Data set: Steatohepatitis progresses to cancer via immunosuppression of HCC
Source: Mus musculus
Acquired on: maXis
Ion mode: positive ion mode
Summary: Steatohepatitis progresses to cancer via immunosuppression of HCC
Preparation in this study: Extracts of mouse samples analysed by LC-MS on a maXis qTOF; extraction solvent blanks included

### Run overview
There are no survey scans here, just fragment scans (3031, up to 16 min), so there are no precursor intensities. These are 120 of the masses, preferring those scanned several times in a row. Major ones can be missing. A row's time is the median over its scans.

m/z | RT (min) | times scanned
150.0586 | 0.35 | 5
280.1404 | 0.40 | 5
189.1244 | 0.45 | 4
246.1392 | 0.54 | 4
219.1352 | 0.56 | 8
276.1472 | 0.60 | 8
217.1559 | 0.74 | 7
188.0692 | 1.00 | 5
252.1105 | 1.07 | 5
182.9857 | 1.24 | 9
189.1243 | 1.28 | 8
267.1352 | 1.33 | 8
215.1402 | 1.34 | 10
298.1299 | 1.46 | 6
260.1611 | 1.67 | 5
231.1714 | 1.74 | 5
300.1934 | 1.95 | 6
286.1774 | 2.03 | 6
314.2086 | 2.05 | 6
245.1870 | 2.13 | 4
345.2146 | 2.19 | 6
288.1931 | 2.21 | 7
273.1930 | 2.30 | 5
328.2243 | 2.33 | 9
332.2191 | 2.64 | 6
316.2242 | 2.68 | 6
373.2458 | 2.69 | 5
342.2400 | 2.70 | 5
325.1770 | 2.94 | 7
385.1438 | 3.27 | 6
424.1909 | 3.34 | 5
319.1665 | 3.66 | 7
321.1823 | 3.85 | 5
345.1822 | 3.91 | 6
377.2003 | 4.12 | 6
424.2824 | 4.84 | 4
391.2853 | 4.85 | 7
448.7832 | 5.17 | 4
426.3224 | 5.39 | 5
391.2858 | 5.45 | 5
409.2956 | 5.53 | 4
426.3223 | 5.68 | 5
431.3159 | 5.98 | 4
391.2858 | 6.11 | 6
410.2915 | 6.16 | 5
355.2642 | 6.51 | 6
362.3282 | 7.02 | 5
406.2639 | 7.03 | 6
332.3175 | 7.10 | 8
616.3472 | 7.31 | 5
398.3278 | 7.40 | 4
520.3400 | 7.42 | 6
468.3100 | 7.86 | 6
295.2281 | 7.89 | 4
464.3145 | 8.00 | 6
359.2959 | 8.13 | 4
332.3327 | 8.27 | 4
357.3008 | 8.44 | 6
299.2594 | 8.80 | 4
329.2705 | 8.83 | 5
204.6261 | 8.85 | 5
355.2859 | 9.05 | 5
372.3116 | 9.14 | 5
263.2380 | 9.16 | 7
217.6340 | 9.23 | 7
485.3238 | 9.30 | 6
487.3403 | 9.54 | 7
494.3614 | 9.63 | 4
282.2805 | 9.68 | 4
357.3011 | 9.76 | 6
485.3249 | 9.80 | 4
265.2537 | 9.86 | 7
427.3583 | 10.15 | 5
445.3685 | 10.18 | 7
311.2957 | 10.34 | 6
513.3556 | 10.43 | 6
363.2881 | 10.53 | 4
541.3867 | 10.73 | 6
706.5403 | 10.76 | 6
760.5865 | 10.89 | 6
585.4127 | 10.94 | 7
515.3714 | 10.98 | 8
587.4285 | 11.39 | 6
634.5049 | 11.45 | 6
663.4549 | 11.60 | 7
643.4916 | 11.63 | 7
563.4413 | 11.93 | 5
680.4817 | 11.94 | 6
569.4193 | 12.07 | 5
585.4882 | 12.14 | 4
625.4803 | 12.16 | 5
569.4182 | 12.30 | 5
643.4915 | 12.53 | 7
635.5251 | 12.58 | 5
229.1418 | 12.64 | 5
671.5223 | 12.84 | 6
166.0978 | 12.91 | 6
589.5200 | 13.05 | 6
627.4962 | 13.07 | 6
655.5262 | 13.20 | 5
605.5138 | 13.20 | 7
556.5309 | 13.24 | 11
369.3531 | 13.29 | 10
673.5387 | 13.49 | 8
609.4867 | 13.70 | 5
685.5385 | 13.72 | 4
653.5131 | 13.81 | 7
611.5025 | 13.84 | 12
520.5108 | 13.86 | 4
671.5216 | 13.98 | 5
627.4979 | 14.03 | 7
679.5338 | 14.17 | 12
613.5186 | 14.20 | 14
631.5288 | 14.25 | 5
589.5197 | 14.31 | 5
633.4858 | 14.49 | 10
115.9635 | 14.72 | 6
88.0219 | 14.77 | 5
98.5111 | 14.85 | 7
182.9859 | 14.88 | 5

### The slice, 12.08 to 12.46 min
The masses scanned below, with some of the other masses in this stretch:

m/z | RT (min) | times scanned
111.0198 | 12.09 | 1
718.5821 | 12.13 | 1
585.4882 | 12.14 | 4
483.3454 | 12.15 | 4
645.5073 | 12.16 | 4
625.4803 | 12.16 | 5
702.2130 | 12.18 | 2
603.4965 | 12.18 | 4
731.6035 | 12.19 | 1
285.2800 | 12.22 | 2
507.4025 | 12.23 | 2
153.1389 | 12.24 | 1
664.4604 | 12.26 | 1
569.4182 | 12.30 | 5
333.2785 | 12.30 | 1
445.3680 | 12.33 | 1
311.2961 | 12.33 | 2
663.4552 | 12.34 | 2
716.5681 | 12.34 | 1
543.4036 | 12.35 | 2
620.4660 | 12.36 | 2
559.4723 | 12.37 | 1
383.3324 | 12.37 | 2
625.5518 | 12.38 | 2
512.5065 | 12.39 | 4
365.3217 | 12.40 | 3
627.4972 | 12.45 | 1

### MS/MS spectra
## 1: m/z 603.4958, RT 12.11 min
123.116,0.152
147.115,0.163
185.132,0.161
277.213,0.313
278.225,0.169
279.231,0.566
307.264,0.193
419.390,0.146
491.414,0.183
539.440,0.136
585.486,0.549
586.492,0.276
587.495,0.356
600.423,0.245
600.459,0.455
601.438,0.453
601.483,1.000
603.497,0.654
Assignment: Mass differences fit H2O to 585.486. Small ions: 123.116 C9H15+. No confident formula. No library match.

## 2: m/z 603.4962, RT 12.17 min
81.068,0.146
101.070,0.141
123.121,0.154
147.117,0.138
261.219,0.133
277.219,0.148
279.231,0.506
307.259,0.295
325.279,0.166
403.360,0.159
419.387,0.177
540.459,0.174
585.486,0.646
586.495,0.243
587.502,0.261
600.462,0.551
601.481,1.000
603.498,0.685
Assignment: Mass differences fit H2O to 585.486. Small ions: 147.117 C11H15+, 101.070 C4H9N2O+. No confident formula. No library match.

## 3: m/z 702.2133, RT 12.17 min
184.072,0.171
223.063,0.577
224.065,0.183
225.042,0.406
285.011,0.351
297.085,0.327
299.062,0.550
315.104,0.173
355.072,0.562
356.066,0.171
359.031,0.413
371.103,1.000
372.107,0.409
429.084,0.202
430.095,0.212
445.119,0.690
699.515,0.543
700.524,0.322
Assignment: Likely siloxane background ion. This scan alone may not settle the call.

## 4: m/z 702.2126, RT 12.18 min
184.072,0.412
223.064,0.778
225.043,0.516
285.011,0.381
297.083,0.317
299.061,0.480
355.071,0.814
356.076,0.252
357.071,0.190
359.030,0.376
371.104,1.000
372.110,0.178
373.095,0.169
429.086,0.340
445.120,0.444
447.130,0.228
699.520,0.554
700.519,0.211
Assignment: Likely siloxane background ion.

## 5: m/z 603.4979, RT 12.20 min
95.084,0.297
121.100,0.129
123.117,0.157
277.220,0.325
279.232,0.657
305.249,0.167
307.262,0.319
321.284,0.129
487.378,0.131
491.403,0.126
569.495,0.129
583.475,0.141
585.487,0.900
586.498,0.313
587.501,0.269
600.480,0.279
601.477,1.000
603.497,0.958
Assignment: Best ion formula, uncertain: C38H67O5+. This scan alone may not settle the call.

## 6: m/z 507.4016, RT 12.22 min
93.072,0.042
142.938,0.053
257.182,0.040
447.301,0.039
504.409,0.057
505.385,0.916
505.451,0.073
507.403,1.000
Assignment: Candidate ion formulas, none certain: C26H55N2O7+, score 0.16. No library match.

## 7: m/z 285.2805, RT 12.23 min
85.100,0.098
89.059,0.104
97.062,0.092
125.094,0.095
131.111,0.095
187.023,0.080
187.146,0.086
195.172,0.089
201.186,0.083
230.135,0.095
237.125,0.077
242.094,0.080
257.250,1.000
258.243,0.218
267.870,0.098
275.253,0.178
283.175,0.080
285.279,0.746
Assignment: Ion formula C18H37O2+; adduct and structure open.

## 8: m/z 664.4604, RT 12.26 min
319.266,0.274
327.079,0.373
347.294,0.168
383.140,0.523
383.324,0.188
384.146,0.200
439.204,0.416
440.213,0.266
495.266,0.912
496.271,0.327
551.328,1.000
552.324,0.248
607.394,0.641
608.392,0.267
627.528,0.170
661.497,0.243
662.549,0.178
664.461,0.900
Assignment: Ion formula C42H64O4P+; adduct and structure open. The selected precursor is its M+1 isotope peak.

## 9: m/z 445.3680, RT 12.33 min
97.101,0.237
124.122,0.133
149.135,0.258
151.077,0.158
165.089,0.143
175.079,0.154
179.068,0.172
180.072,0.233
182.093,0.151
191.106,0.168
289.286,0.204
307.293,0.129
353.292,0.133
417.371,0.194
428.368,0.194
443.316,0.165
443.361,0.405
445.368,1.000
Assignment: Best ion formula, uncertain: C29H49O3+. This scan alone may not settle the call. Some main peaks are unassigned, so the spectrum may be mixed.

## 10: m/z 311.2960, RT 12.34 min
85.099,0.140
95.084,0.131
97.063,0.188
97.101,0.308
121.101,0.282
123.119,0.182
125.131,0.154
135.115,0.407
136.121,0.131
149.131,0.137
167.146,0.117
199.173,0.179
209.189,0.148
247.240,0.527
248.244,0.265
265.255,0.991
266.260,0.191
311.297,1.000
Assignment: Ion formula C20H39O2+; adduct and structure open. This scan alone may not settle the call.

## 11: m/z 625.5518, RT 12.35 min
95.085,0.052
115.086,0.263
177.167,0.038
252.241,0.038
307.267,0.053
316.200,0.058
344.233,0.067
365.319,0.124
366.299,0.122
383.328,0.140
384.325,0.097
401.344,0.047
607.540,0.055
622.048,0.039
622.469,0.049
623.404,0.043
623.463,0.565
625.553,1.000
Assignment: Ion formula C37H73N2O5+; adduct and structure open. This scan alone may not settle the call.

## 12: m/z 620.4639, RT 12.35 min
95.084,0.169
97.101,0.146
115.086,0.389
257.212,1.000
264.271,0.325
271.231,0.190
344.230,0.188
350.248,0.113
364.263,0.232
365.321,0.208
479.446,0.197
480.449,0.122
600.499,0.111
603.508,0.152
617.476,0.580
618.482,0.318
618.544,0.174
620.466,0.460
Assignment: Ion formula C33H67NO7P+; adduct and structure open. This scan alone may not settle the call.

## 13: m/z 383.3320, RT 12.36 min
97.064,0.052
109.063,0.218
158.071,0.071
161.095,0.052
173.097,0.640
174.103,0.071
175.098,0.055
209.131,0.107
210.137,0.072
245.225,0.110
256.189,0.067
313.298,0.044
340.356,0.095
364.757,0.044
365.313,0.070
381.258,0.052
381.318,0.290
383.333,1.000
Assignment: Small ions: 158.071 C9H8N3+. No confident formula. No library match.

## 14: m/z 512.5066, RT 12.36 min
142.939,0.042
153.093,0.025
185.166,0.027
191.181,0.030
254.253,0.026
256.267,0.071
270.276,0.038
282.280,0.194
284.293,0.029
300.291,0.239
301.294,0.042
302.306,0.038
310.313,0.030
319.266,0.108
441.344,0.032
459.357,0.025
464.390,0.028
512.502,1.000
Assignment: Best ion formula, uncertain: C32H66NO3+.

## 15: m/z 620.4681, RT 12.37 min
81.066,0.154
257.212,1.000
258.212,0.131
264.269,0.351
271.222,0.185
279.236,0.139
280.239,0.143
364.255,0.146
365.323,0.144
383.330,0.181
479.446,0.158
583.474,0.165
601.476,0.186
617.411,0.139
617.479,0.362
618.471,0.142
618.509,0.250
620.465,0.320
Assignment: Best ion formula, uncertain: C33H67NO7P+.
Annotated peaks: 620.465 = precursor | 479.446 = C31H59O3+ | 264.269 = C18H34N+ | 257.212 = C15H29O3+

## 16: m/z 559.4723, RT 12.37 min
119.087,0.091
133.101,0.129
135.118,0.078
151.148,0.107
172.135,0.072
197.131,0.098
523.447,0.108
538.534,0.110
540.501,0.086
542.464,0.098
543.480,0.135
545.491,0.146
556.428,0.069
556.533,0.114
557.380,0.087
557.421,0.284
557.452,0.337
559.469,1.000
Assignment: Small ions: 151.148 C11H19+, 135.118 C10H15+, 133.101 C10H13+. No confident formula. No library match.

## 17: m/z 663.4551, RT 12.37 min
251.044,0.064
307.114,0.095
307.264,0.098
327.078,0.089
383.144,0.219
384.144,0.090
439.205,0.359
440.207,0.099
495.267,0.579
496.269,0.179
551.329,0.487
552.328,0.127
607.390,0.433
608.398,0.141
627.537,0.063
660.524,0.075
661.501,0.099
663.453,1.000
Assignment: Likely Tris(2,4-di-tert-butylphenyl)phosphate, CC(C)(C)c1ccc(OP(=O)(Oc2ccc(C(C)(C)C)cc2C(C)(C)C)Oc2ccc(C(C)(C)C)cc2C(C)(C)C)c(C(C)(C)C)c1 (C42H63O4P, [M+H]+). Likely class: Organic phosphoric acids and derivatives.
Annotated peaks: 663.453 = precursor | 608.398 = C38H57O4P+• | 607.390 = C38H56O4P+ loss of C4H8 | 551.329 = C34H48O4P+ | 495.267 = C30H40O4P+ | 439.205 = C26H32O4P+ | 327.078 = C18H16O4P+
Ranked candidates for C42H63O4P [M+H]+: Tris(2,4-di-tert-butylphenyl)phosphate, CC(C)(C)c1ccc(OP(=O)(Oc2ccc(C(C)(C)C)cc2C(C)(C)C)Oc2ccc(C(C)(C)C)cc2C(C)(C)C)c(C(C)(C)C)c1: 0.80 | not listed: 0.20

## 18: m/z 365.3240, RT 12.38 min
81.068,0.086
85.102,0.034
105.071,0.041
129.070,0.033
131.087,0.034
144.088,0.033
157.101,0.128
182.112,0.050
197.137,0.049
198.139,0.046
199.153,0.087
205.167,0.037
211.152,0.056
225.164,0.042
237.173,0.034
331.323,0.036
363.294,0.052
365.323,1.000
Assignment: Small ions: 157.101 C12H13+, 129.070 C10H9+, 105.071 C8H9+, 85.102 C6H13+. No confident formula. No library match.

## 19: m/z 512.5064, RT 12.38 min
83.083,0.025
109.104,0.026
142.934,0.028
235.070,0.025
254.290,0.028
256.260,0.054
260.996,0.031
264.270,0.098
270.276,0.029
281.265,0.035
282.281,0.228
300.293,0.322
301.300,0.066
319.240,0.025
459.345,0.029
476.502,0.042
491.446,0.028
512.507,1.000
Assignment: Best ion formula, uncertain: C32H66NO3+. This scan alone may not settle the call.

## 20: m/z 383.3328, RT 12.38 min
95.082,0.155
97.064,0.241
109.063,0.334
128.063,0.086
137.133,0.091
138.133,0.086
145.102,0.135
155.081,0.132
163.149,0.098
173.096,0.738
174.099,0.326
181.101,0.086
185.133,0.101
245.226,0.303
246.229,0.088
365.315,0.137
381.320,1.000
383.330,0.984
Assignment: Best ion formula, uncertain: C27H43O+. The call may need more than this one scan.

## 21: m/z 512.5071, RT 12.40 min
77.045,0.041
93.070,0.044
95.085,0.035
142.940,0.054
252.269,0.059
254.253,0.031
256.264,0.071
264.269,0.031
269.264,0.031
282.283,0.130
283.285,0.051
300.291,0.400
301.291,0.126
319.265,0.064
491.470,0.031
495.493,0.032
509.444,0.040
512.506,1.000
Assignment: Best ion formula, uncertain: C32H66NO3+. This scan alone may not settle the call.
Annotated peaks: 512.506 = precursor | 300.291 = C18H38NO2+ | 264.269 = C18H34N+ | 256.264 = C16H34NO+ | 252.269 = C17H34N+ | 95.085 = C7H11+ | 93.070 = C7H9+

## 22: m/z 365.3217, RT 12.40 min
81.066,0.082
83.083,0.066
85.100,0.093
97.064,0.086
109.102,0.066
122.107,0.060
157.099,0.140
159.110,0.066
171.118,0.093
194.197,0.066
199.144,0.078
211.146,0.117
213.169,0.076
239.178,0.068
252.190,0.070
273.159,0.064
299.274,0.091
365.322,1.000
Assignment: Best ion formula, uncertain: C27H41+. This scan alone may not settle the call.

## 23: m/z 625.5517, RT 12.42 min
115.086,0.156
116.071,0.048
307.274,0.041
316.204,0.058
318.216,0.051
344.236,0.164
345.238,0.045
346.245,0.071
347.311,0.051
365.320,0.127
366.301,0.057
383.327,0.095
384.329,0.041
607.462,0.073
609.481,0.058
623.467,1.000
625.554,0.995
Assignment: Best ion formula, uncertain: C37H73N2O5+.

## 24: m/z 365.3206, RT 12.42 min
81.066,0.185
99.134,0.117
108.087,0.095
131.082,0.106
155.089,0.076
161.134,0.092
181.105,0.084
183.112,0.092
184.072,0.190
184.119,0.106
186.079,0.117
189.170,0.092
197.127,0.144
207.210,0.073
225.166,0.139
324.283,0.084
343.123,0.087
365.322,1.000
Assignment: Small ions: 131.082 C5H11N2O2+. No confident formula. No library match.

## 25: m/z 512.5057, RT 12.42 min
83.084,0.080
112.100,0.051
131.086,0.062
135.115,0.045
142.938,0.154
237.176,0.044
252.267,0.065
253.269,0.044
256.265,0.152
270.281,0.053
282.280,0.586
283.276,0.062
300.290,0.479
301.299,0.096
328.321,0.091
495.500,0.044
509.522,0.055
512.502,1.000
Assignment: Best ion formula, uncertain: C32H66NO3+.
Annotated peaks: 512.502 = precursor | 328.321 = C20H42NO2+ | 300.290 = C18H38NO2+ | 282.280 = C18H36NO+ | 256.265 = C16H34NO+ | 131.086 = C10H11+

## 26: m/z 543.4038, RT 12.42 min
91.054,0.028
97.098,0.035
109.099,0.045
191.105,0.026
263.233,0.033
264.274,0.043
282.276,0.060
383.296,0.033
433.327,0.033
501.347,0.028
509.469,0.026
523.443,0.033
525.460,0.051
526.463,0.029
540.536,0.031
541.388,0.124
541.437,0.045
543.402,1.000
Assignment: Small ions: 91.054 C7H7+. No confident formula. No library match.

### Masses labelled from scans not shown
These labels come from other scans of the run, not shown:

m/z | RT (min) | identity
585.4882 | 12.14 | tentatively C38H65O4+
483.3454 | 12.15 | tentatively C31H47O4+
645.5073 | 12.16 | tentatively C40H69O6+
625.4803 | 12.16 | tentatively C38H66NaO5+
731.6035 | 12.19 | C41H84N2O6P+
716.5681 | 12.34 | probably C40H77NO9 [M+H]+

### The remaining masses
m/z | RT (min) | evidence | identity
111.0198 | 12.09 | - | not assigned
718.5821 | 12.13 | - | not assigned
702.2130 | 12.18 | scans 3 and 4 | probably a siloxane background ion
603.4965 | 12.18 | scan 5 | tentatively C38H67O5+
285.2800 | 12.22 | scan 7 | probably C18H37O2+
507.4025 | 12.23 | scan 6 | not assigned
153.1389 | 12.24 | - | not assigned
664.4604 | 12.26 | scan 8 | perhaps an isotope peak of C42H64O4P+
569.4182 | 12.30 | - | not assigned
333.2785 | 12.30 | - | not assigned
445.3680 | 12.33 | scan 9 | tentatively C29H49O3+ (the spectrum may be mixed)
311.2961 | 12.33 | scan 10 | probably C20H39O2+
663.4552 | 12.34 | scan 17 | likely Tris(2,4-di-tert-butylphenyl)phosphate, C42H63O4P [M+H]+, usually a lab contaminant
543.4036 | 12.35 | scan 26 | not assigned
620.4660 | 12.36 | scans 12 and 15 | probably C33H67NO7P+
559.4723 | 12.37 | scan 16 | not assigned
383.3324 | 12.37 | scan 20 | tentatively C27H43O+
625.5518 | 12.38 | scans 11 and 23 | probably C37H73N2O5+
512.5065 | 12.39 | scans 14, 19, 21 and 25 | tentatively C32H66NO3+
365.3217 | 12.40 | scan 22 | tentatively C27H41+
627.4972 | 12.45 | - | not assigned